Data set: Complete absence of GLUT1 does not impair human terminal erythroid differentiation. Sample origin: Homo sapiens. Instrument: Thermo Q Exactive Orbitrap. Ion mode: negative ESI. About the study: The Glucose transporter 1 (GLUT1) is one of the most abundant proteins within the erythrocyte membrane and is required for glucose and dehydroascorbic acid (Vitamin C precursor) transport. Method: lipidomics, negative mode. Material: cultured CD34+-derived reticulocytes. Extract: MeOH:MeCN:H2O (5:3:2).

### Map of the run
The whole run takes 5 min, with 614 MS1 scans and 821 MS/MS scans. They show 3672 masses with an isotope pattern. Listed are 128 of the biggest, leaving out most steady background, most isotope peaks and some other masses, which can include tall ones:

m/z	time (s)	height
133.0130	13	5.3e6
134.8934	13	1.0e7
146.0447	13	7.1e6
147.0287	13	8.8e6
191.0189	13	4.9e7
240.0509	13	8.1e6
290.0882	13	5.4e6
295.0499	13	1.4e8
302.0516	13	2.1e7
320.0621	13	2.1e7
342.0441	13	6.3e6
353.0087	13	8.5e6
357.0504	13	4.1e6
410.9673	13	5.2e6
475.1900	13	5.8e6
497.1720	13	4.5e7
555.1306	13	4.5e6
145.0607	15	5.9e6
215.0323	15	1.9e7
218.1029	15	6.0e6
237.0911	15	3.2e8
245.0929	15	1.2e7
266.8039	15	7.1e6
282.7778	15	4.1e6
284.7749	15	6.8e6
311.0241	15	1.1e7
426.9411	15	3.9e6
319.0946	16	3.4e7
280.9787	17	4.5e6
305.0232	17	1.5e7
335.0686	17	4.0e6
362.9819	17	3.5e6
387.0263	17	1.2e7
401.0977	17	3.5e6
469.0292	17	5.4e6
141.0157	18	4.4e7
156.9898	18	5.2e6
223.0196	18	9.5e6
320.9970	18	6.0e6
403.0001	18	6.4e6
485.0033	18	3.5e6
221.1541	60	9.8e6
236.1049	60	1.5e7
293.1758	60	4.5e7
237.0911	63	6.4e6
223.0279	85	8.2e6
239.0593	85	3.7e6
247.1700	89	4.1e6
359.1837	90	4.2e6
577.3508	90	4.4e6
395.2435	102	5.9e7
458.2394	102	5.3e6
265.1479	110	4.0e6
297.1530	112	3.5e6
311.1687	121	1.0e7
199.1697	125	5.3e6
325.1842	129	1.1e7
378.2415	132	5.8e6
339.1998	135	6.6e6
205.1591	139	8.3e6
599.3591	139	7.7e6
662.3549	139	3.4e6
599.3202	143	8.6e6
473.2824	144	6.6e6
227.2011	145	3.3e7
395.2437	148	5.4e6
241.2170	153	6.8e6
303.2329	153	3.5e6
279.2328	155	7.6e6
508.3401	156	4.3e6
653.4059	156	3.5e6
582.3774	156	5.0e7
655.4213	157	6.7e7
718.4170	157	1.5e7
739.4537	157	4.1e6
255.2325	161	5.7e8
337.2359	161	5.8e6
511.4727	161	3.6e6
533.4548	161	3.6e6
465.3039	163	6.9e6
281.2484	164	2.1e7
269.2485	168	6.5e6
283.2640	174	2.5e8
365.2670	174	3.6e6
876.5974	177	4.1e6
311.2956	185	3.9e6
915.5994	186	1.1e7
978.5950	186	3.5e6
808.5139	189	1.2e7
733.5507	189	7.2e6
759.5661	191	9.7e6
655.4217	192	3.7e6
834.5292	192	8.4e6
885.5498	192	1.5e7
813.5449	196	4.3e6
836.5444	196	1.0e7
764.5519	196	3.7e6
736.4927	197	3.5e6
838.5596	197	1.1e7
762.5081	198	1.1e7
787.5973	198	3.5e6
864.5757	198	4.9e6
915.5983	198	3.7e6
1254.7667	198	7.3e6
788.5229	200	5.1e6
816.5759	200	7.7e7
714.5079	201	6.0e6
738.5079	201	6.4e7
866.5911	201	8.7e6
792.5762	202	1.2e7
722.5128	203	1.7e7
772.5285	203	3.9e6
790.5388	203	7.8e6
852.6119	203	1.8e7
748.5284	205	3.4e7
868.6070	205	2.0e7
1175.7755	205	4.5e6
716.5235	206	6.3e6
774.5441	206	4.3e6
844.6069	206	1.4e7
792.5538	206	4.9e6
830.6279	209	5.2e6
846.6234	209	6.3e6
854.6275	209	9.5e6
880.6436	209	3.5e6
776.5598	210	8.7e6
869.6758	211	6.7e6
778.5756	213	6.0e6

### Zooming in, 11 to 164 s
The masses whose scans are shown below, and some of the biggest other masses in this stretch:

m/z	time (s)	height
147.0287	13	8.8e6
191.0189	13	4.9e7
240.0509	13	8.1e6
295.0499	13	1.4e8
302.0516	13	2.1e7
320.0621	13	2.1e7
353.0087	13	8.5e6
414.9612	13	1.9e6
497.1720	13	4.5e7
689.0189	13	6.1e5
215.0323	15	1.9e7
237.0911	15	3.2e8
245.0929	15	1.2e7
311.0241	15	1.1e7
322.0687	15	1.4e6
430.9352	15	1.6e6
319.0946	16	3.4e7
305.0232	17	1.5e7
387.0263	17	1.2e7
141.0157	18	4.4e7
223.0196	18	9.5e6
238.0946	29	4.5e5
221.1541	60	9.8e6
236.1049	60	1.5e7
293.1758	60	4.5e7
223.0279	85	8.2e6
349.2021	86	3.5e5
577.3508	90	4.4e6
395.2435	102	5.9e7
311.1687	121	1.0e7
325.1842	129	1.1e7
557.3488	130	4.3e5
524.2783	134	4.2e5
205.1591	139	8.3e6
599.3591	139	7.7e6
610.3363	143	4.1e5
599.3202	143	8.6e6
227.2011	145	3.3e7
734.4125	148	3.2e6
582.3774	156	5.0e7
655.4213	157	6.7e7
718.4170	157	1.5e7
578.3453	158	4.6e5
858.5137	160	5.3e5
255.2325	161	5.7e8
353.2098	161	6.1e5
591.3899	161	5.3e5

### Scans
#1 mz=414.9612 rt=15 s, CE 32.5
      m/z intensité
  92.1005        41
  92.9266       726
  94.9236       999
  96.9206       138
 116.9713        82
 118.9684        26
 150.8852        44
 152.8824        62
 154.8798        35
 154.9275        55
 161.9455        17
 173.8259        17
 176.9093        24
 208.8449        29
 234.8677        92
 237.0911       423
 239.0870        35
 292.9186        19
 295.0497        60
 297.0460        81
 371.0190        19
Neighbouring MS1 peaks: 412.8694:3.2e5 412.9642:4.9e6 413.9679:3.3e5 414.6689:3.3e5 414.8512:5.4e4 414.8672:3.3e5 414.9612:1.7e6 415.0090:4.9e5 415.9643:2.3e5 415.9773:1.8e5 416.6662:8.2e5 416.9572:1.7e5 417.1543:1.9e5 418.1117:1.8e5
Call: Reads as inorganic or metal-containing ion. Confidence 0.65.

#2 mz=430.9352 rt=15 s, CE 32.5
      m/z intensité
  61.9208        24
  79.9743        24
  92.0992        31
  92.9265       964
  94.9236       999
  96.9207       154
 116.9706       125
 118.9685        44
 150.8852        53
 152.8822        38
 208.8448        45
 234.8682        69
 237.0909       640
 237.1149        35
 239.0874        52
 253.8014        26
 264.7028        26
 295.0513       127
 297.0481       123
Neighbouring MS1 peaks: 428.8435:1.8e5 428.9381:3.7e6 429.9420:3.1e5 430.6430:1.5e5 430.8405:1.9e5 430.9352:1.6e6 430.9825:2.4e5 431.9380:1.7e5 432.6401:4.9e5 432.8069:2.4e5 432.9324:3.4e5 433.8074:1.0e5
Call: Reads as inorganic or metal-containing ion. Confidence 0.65.

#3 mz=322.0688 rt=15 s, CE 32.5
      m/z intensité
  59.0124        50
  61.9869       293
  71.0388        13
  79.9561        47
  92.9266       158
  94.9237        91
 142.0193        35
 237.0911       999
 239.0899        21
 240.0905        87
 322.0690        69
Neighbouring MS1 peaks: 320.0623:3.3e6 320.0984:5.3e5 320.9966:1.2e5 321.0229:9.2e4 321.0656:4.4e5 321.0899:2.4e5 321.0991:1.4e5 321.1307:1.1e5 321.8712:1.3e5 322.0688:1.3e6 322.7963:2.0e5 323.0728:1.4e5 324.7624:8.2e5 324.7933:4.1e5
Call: Composition C11H14NO10-; not identified further. What was isolated is the M+2 isotope of that ion.

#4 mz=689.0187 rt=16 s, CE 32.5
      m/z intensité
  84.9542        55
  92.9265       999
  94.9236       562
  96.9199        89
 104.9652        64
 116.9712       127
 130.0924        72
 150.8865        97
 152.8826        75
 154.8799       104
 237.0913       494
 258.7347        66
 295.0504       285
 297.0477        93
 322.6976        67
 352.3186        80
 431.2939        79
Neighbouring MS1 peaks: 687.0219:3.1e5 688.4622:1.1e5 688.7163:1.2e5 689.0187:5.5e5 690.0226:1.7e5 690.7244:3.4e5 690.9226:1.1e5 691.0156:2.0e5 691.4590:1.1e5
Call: Reads as inorganic or metal-containing ion. Confidence 0.65.

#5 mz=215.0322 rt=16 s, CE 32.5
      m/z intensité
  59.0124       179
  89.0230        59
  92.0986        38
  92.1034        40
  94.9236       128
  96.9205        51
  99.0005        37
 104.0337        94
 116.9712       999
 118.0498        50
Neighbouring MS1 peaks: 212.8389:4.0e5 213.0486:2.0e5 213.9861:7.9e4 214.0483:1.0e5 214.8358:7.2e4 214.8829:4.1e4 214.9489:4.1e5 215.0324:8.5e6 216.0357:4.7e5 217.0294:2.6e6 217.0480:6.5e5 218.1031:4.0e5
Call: Reads as inorganic or metal-containing ion. Confidence 0.80.

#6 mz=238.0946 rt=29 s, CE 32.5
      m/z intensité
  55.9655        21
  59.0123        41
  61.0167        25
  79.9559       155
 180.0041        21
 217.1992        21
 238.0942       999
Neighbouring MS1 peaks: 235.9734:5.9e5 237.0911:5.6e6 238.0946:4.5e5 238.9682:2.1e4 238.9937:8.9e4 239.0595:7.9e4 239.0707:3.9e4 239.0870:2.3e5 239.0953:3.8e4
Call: Composition C8H17N2O4S-; not identified further. What was isolated is the M+1 isotope of that ion.

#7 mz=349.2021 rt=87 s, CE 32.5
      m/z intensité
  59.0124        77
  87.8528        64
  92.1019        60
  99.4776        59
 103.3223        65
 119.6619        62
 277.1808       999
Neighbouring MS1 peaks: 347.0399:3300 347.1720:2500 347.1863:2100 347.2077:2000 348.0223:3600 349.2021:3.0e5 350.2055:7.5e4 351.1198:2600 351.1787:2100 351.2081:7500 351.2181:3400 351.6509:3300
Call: Composition C20H29O5-; not identified further. Confidence 0.98.
Assigned peaks:
  277.1808 C17H25O3- (C3H4O2 lost)

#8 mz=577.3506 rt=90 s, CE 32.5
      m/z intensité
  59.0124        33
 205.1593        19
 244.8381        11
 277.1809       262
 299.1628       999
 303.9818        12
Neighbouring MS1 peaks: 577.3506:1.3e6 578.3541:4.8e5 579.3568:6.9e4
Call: Unassigned.

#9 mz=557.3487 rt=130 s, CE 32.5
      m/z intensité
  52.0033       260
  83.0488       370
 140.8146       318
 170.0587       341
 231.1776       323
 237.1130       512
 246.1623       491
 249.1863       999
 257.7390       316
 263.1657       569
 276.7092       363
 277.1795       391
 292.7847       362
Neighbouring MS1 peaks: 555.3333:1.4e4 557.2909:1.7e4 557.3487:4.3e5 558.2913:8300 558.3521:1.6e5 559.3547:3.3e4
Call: Tentative composition C33H49O7-.

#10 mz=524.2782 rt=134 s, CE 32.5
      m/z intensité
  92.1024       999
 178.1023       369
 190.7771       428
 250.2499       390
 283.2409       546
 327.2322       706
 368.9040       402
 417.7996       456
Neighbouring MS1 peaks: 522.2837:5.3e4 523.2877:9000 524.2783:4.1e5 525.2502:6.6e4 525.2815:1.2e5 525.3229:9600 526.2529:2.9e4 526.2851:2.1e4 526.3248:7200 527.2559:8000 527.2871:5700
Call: Tentative composition C27H43NO7P-. Much of the strong signal is not assigned to this ion.

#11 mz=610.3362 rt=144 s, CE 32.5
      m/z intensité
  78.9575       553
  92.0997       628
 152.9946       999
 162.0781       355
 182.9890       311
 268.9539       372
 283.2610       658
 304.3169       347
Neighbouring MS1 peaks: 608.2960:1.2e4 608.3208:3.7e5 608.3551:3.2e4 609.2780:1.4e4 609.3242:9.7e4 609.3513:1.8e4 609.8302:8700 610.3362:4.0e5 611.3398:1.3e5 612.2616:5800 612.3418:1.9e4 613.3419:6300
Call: Composition C28H53NO11P-; not identified further. This ion alone may not settle the call. Much of the strong signal is not assigned to this ion.

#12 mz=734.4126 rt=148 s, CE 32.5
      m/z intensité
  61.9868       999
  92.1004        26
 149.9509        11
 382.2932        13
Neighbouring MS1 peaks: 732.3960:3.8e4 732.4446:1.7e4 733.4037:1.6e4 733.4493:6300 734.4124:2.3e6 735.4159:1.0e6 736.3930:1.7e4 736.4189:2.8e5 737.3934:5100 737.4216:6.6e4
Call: Tentative composition C39H60NO12-. Much of the strong signal is not assigned to this ion.

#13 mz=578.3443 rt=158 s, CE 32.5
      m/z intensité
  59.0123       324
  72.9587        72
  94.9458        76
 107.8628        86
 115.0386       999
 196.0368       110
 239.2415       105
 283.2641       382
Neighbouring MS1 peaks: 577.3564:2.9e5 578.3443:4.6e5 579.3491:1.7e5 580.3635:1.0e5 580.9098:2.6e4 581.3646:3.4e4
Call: Tentative composition C28H53NO9P-. This scan alone may not settle the call. Confidence 0.80.
Assigned peaks:
  283.2641 C18H35O2-
  196.0368 C5H11NO5P-
  115.0386 C5H7O3-

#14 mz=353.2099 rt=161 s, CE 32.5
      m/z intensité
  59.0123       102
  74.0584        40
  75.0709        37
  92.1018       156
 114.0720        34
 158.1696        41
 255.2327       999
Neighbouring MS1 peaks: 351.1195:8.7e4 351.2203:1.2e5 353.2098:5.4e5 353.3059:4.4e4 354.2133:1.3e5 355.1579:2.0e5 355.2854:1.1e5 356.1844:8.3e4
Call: Precursor loses H3PO4 to 255.2327. Formula candidates: C16H34O6P-, score 0.36.

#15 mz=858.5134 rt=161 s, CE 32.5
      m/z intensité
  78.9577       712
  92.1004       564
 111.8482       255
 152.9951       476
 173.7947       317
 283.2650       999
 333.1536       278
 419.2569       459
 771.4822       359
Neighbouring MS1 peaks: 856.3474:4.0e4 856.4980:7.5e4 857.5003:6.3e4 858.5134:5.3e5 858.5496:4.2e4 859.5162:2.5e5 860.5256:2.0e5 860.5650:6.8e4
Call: C44H77NO13P-; most likely C44H78NO13P as [M-H]-. No structure assigned.

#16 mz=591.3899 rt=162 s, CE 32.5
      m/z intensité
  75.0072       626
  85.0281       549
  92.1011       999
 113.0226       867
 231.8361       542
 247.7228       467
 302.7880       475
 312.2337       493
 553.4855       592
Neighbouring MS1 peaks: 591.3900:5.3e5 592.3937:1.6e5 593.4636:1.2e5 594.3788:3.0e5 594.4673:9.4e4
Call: Tentative composition C34H55O8-. Much of the strong signal is not assigned to this ion.

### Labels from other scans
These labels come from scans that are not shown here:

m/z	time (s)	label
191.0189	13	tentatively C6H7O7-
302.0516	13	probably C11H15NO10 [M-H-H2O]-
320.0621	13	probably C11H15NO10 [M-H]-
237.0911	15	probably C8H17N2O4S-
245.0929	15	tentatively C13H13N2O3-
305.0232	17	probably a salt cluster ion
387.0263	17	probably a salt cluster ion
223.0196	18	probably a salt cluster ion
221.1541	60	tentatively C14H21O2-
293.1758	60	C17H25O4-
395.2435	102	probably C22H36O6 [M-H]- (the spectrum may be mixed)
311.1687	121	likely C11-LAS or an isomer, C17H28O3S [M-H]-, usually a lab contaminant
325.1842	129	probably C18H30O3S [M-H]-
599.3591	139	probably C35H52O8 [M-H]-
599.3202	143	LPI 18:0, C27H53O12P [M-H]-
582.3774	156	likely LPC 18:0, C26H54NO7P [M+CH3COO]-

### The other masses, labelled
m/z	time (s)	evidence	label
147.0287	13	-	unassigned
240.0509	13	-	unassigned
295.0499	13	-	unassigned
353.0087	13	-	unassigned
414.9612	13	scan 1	probably an inorganic or metal-containing ion
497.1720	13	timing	probably [2M+Na-2H]- of the molecule that gives 237.0911 (C8H18N2O4S)
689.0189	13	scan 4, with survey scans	probably an isotope peak of 687.0217
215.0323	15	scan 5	probably an inorganic or metal-containing ion
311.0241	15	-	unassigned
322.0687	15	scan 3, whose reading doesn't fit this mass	unassigned
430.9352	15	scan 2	probably an inorganic or metal-containing ion
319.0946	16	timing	probably [M-H+CH3COONa]- of the molecule that gives 237.0911 (C8H18N2O4S)
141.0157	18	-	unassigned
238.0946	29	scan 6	perhaps an isotope peak of C8H17N2O4S-
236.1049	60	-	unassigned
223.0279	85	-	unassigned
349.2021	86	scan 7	C20H29O5-
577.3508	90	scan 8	unassigned
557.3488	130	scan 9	tentatively C33H49O7-
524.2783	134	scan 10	tentatively C27H43NO7P- (the spectrum may be mixed)
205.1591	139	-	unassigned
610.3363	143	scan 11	probably C28H53NO11P- (the spectrum may be mixed)
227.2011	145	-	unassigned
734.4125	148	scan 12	tentatively C39H60NO12- (the spectrum may be mixed)
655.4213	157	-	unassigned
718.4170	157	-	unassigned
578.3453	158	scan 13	tentatively C28H53NO9P-
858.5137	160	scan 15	probably C44H78NO13P [M-H]-
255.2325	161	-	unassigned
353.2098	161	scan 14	unassigned
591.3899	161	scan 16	tentatively C34H55O8- (the spectrum may be mixed)

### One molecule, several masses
- At 15 s, 3 masses probably come from one molecule, C8H18N2O4S: 237.0911 [M-H]-, 319.0946 [M-H+CH3COONa]- and 497.1720 [2M+Na-2H]-.